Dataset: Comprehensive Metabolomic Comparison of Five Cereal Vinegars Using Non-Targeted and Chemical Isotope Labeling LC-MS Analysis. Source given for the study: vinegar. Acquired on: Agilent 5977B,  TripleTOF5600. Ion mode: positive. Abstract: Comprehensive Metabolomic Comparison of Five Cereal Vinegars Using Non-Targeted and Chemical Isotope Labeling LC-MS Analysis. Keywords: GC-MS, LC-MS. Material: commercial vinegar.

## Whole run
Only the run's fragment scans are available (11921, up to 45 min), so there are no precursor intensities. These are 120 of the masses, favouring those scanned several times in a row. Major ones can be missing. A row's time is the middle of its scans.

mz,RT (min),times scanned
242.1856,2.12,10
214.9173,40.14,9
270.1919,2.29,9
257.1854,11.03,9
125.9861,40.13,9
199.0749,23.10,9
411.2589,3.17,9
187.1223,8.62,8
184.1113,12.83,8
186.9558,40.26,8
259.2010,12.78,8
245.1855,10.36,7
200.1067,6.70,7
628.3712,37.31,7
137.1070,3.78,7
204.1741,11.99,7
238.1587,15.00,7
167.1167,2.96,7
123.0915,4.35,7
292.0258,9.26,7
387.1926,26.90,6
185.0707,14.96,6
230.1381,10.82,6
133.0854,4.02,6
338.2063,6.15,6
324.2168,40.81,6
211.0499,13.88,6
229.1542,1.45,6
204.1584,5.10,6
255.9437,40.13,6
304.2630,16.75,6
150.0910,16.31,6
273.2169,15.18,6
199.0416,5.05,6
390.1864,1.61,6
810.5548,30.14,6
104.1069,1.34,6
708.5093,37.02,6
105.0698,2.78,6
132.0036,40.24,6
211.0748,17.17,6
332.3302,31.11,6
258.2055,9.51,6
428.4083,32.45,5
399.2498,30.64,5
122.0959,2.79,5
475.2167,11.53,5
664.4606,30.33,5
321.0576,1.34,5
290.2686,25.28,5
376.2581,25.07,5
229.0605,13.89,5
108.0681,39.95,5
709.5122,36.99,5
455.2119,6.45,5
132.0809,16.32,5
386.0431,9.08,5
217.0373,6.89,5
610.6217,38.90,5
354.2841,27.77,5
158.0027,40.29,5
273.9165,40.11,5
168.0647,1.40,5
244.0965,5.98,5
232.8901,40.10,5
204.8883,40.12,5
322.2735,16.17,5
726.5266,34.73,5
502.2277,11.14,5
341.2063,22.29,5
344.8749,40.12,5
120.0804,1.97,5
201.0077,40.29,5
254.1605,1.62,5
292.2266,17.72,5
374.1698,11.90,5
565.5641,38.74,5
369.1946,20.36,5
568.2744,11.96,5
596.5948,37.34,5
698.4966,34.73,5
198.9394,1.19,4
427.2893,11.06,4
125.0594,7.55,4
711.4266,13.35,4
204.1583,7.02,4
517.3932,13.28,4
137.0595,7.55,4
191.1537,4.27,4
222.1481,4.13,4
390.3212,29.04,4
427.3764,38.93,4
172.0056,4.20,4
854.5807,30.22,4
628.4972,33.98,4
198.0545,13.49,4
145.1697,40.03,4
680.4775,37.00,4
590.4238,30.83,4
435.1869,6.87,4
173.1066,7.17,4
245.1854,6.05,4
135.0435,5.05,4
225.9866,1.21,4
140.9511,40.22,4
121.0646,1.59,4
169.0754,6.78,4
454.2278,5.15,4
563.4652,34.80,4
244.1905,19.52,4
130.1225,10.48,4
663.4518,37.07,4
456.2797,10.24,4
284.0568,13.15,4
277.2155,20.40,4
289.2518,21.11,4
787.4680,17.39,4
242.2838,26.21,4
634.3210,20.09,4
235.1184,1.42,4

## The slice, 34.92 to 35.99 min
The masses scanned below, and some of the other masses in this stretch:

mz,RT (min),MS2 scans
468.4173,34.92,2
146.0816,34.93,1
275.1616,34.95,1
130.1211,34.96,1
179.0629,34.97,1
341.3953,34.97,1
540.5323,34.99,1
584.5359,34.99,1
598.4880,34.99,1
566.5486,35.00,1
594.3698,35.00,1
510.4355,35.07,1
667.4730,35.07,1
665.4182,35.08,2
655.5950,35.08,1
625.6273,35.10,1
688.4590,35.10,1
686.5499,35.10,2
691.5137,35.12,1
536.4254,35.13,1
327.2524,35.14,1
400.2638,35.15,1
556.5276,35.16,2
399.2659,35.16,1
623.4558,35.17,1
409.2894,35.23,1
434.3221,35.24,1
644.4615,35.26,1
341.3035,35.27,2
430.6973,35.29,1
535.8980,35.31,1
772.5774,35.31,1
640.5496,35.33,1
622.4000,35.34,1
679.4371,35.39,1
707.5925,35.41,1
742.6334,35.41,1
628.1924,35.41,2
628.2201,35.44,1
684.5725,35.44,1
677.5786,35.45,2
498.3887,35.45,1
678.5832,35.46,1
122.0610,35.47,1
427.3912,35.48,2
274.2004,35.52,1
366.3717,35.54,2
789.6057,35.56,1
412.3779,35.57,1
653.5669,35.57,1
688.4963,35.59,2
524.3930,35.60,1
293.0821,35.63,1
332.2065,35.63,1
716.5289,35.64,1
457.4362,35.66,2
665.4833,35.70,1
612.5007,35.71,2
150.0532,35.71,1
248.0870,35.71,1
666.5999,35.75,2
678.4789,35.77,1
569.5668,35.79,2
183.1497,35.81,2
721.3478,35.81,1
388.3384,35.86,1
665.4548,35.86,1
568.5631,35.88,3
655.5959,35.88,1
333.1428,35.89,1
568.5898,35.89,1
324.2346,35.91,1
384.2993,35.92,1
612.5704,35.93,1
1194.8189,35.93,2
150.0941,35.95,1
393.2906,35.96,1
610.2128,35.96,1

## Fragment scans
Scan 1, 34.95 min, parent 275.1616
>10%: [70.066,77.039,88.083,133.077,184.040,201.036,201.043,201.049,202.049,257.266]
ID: Low-mass fragments fit 77.039 C6H5+, 70.066 C4H8N+. Commonly read as 70.066 (proline immonium), though other structures fit.

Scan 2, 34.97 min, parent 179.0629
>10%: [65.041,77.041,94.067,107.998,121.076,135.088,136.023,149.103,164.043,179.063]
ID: Best ion formula, uncertain: C9H11N2S+.

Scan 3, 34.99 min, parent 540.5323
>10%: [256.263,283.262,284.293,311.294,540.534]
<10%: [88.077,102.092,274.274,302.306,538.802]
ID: The ion is C34H70NO3+. Estimated probability 0.99.
Annotated peaks: 88.077 = C4H10NO+; 256.263 = C16H34NO+; 274.274 = C16H36NO2+; 283.262 = C18H35O2+; 284.293 = C18H38NO+; 302.306 = C18H40NO2+; 311.294 = C20H39O2+; 540.534 = C34H70NO3+ (precursor)

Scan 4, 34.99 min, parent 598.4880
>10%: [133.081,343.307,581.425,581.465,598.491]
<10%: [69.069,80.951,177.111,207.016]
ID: Losses from the precursor: NH3 to 581.465. Tentative formulas, best first: C35H65N3NaO3+ 0.12.

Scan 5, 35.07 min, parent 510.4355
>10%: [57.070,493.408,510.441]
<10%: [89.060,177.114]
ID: Best ion formula, uncertain: C27H60NO7+. This spectrum alone may not be enough to confirm it. Estimated probability 0.64.
Possible structures for C27H56O7 [M+NH4]+ (probability): CCCCCCCCCCCCCCCOCCOCCOCCOCCOCCOCCO (19%); CCCCCCCCCCCCOCCOCCOCCOCCOCCOCCOC(C)C (3%); other (78%)
Annotated peaks: 57.070 = C4H9+; 493.408 = C27H57O7+; 510.441 = C27H60NO7+ (precursor)

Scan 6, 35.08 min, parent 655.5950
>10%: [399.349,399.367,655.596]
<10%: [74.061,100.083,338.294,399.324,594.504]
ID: Best ion formula, uncertain: C39H79N2O5+. This scan alone may not settle the call. Estimated probability 0.69.
Possible structures for C39H78N2O5 [M+H]+ (probability): CCCCCCCCCCCCCCCC(=O)N(CCO)CC(O)CN(CCO)C(=O)CCCCCCCCCCCCCCC (23%); CCCCCCCCCCCCCCCC(=O)N(CCO)C(C(C)O)N(CCO)C(=O)CCCCCCCCCCCCCCC (3%); other (74%)
Annotated peaks: 74.061 = C3H8NO+; 399.324 = C22H43N2O4+; 399.349 = C24H47O4+; 655.596 = C39H79N2O5+ (precursor)

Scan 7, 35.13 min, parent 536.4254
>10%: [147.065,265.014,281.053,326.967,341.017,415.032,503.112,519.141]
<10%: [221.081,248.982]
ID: Reads as siloxane background ion. Estimated probability 0.95.

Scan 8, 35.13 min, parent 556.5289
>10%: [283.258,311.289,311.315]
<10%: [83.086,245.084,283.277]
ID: Best ion formula, uncertain: C34H70NO4+. This scan alone may not settle the call.

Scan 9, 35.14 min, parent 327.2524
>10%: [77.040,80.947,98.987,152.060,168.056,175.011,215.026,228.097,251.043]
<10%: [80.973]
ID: Best ion formula, uncertain: C19H35O4+. This spectrum alone may not be enough to confirm it. Much of the strong signal is not assigned to this ion.

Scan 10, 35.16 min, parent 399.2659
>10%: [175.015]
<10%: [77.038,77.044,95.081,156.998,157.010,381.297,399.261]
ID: Tentative formulas, best first: C21H39N2O3S+ 0.27.

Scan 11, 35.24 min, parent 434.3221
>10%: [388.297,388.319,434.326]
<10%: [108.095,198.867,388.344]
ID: Losses from the precursor: CH2O2 to 388.319. Tentative formulas, best first: C26H44NO4+ 0.32.

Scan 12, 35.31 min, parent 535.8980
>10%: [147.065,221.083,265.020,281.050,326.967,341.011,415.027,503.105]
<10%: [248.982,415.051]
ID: Reads as siloxane background ion. Estimated probability 0.95.

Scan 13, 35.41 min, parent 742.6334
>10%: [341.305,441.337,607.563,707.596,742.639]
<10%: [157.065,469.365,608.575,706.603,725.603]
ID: [M+NH4]+ of DG 18:0_26:6, C47H80O5 (rule-based lipid annotation).
Annotated peaks: 157.065 = C11H9O+; 341.305 = C21H41O3+; 441.337 = C29H45O3+; 469.365 = C31H49O3+; 607.563 = C39H75O4+; 707.596 = C47H79O4+; 725.603 = C47H81O5+; 742.639 = C47H84NO5+ (precursor)

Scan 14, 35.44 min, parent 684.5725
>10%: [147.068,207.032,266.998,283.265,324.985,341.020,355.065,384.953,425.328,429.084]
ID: Reads as siloxane background ion. Estimated probability 0.95.

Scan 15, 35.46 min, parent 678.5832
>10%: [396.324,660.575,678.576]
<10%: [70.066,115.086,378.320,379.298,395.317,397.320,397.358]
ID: Losses from the precursor: H2O to 660.575. Low-mass fragments fit 115.086 C5H11N2O+, 70.066 C4H8N+.

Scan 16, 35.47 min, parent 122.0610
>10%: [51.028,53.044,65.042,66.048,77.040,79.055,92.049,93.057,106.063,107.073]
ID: Losses from the precursor: HNCO to 79.055, CH3NO to 77.040. Low-mass fragments fit 79.055 C6H7+, 77.040 C6H5+.

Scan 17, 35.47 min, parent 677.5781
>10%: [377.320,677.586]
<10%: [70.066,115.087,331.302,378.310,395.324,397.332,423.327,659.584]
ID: Low-mass fragments fit 115.087 C5H11N2O+, 70.066 C4H8N+. Commonly read as 70.066 (proline immonium), though other structures fit.

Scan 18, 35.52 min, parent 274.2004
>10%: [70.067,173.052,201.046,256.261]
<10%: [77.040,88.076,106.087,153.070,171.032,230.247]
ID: Best ion formula, uncertain: C14H28NO4+. This spectrum alone may not be enough to confirm it.

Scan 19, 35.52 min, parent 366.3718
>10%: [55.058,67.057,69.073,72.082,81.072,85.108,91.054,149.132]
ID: The ion is C24H48NO+. This scan alone may not settle the call.

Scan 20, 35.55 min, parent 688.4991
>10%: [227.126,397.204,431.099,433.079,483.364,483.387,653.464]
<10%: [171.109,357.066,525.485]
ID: The ion is C37H70NO10+. This scan alone may not settle the call.

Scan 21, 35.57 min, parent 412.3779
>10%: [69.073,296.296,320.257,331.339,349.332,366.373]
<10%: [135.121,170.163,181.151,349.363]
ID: The ion is C25H50NO3+. Estimated probability 0.99.
Annotated peaks: 296.296 = C19H38NO+; 331.339 = C24H43+; 366.373 = C24H48NO+

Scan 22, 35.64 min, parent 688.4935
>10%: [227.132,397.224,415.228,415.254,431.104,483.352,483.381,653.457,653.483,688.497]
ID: Best ion formula, uncertain: C37H70NO10+. This scan alone may not settle the call.

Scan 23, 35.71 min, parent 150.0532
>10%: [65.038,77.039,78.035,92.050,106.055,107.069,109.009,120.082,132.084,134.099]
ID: Low-mass fragments fit 65.038 C5H5+.

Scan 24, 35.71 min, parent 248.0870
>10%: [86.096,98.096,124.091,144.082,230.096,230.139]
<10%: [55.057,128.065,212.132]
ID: Low-mass fragments fit 144.082 C10H10N+, 86.096 C5H12N+.

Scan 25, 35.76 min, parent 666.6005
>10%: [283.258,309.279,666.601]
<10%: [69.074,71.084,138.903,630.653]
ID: Best ion formula, uncertain: C41H80NO5+.
Annotated peaks: 309.279 = C20H37O2+; 666.601 = C41H80NO5+ (precursor)

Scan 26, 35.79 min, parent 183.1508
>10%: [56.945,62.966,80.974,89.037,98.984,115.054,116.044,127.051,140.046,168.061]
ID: Unassigned.

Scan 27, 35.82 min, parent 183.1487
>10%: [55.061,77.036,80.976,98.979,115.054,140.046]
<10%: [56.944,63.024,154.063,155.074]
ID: No confident match or formula.

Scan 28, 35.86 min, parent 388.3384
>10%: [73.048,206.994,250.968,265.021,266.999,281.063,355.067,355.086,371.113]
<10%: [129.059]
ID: Reads as siloxane background ion. Estimated probability 0.95.

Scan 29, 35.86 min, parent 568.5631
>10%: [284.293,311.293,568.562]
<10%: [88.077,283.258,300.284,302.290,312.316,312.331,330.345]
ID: The ion is C36H74NO3+. This scan alone may not settle the call.

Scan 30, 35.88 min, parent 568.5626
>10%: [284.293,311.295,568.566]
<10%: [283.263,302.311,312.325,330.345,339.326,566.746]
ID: The ion is C36H74NO3+. Estimated probability 0.99.
Annotated peaks: 283.263 = C18H35O2+; 311.295 = C20H39O2+; 312.325 = C20H42NO+; 339.326 = C22H43O2+; 568.566 = C36H74NO3+ (precursor)

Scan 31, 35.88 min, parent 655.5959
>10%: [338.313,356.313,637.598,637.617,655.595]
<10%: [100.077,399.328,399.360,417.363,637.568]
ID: Best ion formula, uncertain: C39H79N2O5+.

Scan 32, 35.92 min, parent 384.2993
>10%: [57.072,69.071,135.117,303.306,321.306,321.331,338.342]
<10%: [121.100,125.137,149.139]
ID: Low-mass fragments fit 135.117 C10H15+, 69.071 C5H9+.

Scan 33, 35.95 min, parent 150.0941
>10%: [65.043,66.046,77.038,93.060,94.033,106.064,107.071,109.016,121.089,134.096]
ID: No confident match or formula.

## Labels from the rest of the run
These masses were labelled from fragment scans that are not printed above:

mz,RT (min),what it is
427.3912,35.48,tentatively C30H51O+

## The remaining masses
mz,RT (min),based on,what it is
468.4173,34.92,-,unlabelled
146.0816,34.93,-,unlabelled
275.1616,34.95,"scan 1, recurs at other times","unlabelled (perhaps background, or a peak's tail)"
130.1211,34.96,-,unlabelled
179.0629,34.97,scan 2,tentatively C9H11N2S+
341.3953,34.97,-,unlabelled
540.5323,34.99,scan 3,C34H70NO3+
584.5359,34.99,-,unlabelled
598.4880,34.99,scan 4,unlabelled
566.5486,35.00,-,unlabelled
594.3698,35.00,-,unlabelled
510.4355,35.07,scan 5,tentatively C27H60NO7+
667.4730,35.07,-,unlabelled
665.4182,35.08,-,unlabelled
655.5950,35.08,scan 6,tentatively C39H79N2O5+
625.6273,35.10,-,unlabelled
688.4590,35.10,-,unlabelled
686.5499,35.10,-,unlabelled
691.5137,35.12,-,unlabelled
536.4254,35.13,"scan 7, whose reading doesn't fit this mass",unlabelled
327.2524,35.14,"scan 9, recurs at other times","tentatively C19H35O4+ (the spectrum may be mixed) (perhaps background, or a peak's tail)"
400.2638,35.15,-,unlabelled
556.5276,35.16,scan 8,tentatively C34H70NO4+
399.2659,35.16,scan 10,unlabelled
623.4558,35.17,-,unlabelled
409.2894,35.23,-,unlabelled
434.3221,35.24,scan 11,unlabelled
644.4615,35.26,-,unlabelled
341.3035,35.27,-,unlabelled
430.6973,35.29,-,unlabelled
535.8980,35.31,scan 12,probably a siloxane background ion
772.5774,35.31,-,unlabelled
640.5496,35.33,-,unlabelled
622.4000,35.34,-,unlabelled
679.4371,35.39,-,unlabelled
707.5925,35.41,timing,probably [M+H-H2O]+ of the molecule that gives 742.6334 (DG 18:0_26:6)
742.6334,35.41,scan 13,"DG 18:0_26:6, C47H80O5 [M+NH4]+"
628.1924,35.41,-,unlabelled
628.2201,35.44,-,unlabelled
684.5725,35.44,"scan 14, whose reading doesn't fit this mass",unlabelled
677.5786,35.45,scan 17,unlabelled
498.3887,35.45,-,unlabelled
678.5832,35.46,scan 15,unlabelled
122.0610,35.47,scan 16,unlabelled
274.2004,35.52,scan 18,tentatively C14H28NO4+
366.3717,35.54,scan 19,probably C24H48NO+
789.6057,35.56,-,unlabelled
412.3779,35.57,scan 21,C25H50NO3+
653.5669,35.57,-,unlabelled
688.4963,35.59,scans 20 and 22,probably C37H70NO10+
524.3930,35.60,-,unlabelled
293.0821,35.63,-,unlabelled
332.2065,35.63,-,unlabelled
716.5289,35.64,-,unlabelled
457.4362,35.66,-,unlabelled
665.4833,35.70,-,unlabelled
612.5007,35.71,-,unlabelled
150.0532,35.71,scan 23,unlabelled
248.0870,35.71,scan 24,unlabelled
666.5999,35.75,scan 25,tentatively C41H80NO5+
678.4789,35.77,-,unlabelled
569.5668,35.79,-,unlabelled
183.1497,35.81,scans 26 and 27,unlabelled
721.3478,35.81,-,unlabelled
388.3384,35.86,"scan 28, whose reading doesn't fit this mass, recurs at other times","unlabelled (perhaps background, or a peak's tail)"
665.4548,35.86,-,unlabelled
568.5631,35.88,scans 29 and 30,probably C36H74NO3+
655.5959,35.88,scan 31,tentatively C39H79N2O5+
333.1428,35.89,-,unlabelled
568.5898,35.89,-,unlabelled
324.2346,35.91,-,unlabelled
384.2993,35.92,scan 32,unlabelled
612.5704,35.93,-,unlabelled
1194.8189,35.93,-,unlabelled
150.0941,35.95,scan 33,unlabelled
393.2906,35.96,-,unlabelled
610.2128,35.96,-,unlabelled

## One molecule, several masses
- At 35.41 min, 2 masses probably come from one molecule, DG 18:0_26:6 (C47H80O5): 742.6334 [M+NH4]+ and 707.5925 [M+H-H2O]+.